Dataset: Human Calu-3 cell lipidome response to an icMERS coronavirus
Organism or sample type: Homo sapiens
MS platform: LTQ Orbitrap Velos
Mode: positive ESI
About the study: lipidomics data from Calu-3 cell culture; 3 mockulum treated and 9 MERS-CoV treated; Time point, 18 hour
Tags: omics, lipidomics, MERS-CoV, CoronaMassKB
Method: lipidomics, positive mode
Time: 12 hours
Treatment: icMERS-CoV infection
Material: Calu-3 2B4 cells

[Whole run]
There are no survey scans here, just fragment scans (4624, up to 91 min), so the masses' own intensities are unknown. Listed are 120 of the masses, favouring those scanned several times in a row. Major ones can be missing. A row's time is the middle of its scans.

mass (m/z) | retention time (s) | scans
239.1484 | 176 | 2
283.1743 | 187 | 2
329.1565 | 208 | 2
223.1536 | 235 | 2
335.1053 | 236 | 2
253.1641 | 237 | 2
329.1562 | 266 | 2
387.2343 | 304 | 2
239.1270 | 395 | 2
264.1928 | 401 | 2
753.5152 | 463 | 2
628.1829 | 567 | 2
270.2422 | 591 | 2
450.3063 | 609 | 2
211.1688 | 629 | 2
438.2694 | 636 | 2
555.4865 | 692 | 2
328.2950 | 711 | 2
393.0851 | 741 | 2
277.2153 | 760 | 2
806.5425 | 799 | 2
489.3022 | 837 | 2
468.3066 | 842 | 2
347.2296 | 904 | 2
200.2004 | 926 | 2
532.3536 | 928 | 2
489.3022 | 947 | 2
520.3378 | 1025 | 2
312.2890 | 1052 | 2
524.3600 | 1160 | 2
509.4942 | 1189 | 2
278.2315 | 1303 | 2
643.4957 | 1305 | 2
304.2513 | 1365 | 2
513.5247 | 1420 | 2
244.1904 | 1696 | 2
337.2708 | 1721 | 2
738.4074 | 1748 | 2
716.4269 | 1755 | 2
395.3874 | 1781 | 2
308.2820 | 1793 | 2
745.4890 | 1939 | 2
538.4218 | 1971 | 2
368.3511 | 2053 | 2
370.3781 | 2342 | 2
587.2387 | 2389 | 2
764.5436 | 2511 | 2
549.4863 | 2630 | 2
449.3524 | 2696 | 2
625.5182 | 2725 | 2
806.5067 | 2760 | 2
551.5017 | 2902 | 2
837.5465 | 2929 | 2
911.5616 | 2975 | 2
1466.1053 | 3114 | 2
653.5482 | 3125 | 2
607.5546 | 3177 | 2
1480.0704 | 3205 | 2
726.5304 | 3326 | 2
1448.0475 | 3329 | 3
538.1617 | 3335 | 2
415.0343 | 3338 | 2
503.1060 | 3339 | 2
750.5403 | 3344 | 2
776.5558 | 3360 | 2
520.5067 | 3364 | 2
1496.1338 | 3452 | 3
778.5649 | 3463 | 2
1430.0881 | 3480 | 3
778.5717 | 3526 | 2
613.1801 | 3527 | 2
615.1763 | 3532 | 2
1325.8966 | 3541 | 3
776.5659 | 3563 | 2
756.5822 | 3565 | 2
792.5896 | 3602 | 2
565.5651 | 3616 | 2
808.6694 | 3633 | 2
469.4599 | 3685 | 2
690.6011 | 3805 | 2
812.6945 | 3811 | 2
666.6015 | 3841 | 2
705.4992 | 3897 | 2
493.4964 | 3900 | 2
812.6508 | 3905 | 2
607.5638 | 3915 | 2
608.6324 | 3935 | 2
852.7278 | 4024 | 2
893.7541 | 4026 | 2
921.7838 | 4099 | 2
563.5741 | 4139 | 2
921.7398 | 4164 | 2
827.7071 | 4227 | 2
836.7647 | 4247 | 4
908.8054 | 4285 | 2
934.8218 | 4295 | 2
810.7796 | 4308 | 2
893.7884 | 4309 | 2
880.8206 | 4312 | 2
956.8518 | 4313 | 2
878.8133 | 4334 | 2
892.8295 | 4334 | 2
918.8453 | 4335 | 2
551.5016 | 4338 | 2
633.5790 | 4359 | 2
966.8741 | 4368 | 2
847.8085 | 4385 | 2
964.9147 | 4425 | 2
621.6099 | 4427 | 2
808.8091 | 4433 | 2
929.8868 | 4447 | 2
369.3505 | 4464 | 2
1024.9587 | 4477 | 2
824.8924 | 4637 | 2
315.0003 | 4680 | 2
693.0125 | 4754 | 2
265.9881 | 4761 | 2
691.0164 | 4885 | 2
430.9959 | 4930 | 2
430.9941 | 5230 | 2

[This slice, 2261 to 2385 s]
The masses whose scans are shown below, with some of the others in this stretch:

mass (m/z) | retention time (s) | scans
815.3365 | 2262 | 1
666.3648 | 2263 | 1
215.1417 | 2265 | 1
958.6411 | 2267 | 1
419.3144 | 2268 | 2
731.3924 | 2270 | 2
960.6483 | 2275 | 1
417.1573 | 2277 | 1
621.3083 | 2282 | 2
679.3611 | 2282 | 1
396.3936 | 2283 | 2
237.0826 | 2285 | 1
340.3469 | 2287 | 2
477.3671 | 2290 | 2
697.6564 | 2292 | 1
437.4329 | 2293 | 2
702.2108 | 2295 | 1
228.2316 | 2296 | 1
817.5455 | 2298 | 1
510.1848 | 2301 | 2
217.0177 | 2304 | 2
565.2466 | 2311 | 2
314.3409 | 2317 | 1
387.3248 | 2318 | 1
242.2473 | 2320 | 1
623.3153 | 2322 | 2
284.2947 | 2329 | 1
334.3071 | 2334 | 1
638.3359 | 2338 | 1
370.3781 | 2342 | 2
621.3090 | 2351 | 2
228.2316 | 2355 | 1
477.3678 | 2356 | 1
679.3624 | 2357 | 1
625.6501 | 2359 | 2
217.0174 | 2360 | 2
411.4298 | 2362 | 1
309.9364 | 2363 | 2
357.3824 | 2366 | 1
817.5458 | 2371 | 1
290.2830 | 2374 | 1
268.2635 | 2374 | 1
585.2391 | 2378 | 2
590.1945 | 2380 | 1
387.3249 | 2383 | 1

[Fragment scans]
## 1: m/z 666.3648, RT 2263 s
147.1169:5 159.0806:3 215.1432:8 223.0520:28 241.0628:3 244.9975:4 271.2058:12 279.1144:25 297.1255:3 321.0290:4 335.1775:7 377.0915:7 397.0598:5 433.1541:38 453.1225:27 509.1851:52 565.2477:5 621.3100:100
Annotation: Neutral losses: C2H7N to 621.3100. Small ions: 147.1169 C11H15+. Formula candidates: C35H58NO7P2+, score 0.18.

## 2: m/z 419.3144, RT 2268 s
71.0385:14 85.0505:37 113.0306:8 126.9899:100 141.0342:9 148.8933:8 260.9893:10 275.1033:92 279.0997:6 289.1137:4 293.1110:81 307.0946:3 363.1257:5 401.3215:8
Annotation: Composition C26H43O4+; not identified further. This scan alone may not settle the call. Some main peaks are unassigned, so the spectrum may be mixed.

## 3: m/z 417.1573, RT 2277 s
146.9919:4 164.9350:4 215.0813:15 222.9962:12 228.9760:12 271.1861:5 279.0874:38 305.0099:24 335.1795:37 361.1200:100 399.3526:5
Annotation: Best ion formula, uncertain: C19H31O6P2+. This scan alone may not settle the call.

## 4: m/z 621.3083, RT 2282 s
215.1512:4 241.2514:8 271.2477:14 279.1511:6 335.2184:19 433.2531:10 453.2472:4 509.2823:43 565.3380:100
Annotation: Composition C33H51O7P2+; not identified further. This scan alone may not settle the call. Some main peaks are unassigned, so the spectrum may be mixed.

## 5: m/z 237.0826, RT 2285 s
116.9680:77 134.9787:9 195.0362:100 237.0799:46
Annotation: Reads as inorganic or metal-containing ion. Confidence 0.93.

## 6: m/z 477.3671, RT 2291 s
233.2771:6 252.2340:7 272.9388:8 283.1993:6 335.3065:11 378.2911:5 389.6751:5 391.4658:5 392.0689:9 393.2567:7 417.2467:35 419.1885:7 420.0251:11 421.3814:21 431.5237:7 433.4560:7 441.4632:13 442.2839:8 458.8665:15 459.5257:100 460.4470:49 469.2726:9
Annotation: Best ion formula, uncertain: C28H49N2O4+. This scan alone may not settle the call.

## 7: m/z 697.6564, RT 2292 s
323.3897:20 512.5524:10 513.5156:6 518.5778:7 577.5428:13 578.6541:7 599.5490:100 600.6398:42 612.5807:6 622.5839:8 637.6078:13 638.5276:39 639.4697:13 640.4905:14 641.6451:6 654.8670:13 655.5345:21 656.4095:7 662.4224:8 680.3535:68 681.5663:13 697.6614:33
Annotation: Best ion formula, uncertain: C44H86N2NaO2+. Another ion of the same compound would help confirm this. Some main peaks are unassigned, so the spectrum may be mixed.

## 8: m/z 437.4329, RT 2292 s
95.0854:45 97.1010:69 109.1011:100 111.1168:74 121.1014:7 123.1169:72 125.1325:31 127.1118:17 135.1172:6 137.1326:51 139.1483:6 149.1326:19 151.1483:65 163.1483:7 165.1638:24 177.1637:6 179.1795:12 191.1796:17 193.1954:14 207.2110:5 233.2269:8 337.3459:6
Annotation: Likely formula C29H56O2 ([M+H]+, ion C29H57O2+). Confidence 0.86.
Assigned peaks:
  337.3459 C23H45O+
  233.2269 C17H29+
  207.2110 C15H27+
  193.1954 C14H25+
  191.1796 C14H23+
  179.1795 C13H23+
  177.1637 C13H21+
  165.1638 C12H21+
  163.1483 C12H19+
  151.1483 C11H19+
  149.1326 C11H17+
  139.1483 C10H19+
  137.1326 C10H17+
  135.1172 C10H15+
  127.1118 C8H15O+
  125.1325 C9H17+
  123.1169 C9H15+
  121.1014 C9H13+
  111.1168 C8H15+
  109.1011 C8H13+
  97.1010 C7H13+
  95.0854 C7H11+

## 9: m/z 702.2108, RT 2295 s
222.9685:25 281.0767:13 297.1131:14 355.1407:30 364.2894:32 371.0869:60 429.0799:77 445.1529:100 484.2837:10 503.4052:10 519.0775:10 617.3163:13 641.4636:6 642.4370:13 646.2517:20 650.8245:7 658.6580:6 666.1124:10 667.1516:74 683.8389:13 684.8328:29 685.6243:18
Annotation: Reads as siloxane background ion. This scan alone may not settle the call. Confidence 0.93.

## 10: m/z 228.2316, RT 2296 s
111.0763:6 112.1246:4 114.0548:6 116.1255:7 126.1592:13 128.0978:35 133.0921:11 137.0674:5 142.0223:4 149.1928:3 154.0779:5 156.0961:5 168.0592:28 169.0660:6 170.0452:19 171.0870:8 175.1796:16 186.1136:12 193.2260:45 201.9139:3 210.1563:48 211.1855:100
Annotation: Best ion formula, uncertain: C14H30NO+. This scan alone may not settle the call. Some main peaks are unassigned, so the spectrum may be mixed.

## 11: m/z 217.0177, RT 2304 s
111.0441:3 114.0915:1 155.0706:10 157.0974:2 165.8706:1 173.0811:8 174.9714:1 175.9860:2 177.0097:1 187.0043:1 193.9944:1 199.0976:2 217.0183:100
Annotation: Small ions: 111.0441 C6H7O2+.

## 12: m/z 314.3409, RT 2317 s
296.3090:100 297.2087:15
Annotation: Best ion formula, uncertain: C20H44NO+. This scan alone may not settle the call.

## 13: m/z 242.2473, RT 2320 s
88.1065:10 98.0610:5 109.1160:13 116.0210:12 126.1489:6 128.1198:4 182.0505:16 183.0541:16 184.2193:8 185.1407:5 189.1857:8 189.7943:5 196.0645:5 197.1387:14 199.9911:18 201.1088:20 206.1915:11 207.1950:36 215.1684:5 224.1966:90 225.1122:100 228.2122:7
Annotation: Best ion formula, uncertain: C15H32NO+. This scan alone may not settle the call. Some main peaks are unassigned, so the spectrum may be mixed.

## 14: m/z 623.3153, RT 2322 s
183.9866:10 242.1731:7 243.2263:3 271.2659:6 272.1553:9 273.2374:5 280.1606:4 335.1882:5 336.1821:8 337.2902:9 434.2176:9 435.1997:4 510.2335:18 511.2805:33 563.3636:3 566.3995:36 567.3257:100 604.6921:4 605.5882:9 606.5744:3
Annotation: Best ion formula, uncertain: C33H51O7P2+. What was isolated is the M+2 isotope of that ion.

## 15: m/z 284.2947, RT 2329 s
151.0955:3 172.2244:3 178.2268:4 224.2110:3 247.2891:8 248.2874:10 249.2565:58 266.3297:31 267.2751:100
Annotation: Best ion formula, uncertain: C18H38NO+. This scan alone may not settle the call. Some main peaks are unassigned, so the spectrum may be mixed.

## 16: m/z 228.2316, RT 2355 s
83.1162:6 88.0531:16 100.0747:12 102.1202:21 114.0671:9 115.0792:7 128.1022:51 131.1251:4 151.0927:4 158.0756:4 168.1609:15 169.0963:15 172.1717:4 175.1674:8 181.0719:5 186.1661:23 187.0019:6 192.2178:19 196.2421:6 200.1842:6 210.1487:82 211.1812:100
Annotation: Best ion formula, uncertain: C14H30NO+. This scan alone may not settle the call. Some main peaks are unassigned, so the spectrum may be mixed.

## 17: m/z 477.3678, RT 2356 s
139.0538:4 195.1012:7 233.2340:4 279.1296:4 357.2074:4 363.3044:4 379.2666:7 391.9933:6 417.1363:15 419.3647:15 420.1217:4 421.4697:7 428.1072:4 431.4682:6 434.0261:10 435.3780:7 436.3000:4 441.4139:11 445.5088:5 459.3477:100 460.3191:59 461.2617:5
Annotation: Best ion formula, uncertain: C28H49N2O4+. This scan alone may not settle the call.

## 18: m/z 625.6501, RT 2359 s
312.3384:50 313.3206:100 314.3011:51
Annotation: Best ion formula, uncertain: C40H83N2O2+. What was isolated is the M+2 isotope of that ion. Confidence 0.61.

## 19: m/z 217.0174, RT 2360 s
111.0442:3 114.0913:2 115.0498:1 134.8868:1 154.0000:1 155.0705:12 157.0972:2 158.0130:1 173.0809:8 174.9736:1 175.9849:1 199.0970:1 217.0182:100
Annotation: Small ions: 111.0442 C6H7O2+.

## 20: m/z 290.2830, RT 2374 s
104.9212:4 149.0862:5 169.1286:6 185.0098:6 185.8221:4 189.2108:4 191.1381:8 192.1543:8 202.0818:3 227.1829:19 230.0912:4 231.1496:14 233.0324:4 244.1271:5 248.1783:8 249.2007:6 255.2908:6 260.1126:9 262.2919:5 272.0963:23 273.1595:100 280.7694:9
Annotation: Best ion formula, uncertain: C20H36N+.

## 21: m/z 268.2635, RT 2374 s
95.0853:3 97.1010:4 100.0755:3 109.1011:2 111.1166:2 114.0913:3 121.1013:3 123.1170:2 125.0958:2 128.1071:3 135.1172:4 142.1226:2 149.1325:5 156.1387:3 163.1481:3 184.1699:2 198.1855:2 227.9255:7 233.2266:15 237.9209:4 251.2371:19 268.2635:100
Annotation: Best ion formula, uncertain: C17H34NO+. This scan alone may not settle the call. Confidence 0.81.
Assigned peaks:
  268.2635 C17H34NO+ precursor
  251.2371 C17H31O+ loss of NH3
  233.2266 C17H29+ loss of H2O + NH3
  198.1855 C12H24NO+ loss of C5H10
  184.1699 C11H22NO+ loss of C6H12
  156.1387 C9H18NO+
  142.1226 C8H16NO+
  135.1172 C10H15+
  128.1071 C7H14NO+
  125.0958 C8H13O+
  123.1170 C9H15+
  121.1013 C9H13+
  114.0913 C6H12NO+
  111.1166 C8H15+
  109.1011 C8H13+
  100.0755 C5H10NO+
  97.1010 C7H13+
  95.0853 C7H11+

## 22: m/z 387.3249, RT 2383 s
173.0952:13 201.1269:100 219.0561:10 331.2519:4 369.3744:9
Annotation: Formula candidates: C26H43O2+, score 0.57.

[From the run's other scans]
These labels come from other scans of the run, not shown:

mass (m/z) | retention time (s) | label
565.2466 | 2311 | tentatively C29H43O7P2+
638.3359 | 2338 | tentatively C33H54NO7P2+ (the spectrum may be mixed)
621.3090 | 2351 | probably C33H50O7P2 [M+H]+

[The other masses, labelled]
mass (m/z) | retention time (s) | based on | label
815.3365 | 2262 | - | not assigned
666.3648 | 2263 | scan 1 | not assigned
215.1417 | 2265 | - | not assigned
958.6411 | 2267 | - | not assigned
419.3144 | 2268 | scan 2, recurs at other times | probably C26H43O4+ (the spectrum may be mixed) (perhaps background, or a peak's tail)
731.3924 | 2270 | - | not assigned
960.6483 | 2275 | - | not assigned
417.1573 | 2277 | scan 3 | tentatively C19H31O6P2+
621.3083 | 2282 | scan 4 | probably C33H51O7P2+ (the spectrum may be mixed)
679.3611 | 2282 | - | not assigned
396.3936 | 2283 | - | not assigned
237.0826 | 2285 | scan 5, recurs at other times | probably an inorganic or metal-containing ion (perhaps background, or a peak's tail)
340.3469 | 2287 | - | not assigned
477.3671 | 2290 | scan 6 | tentatively C28H49N2O4+
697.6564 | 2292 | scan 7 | tentatively C44H86N2NaO2+ (the spectrum may be mixed)
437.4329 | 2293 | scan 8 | probably C29H56O2 [M+H]+
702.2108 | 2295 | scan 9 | probably a siloxane background ion
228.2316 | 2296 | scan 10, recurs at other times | tentatively C14H30NO+ (the spectrum may be mixed) (perhaps background, or a peak's tail)
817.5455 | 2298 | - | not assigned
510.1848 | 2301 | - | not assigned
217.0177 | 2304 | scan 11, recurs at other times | not assigned (perhaps background, or a peak's tail)
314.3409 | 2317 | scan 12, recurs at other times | tentatively C20H44NO+ (perhaps background, or a peak's tail)
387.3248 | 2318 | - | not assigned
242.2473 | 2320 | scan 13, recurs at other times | tentatively C15H32NO+ (the spectrum may be mixed) (perhaps background, or a peak's tail)
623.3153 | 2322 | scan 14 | perhaps an isotope peak of C33H51O7P2+
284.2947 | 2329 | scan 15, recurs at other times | tentatively C18H38NO+ (the spectrum may be mixed) (perhaps background, or a peak's tail)
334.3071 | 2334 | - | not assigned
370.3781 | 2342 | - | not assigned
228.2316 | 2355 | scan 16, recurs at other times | tentatively C14H30NO+ (the spectrum may be mixed) (perhaps background, or a peak's tail)
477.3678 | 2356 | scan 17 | tentatively C28H49N2O4+
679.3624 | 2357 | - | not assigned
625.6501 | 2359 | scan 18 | perhaps an isotope peak of C40H83N2O2+
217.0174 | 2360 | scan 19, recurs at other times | not assigned (perhaps background, or a peak's tail)
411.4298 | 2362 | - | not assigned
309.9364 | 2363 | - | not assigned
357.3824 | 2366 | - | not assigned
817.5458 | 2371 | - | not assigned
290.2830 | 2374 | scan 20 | tentatively C20H36N+
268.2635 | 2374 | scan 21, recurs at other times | tentatively C17H34NO+ (perhaps background, or a peak's tail)
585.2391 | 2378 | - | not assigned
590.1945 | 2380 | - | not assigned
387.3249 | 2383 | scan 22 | not assigned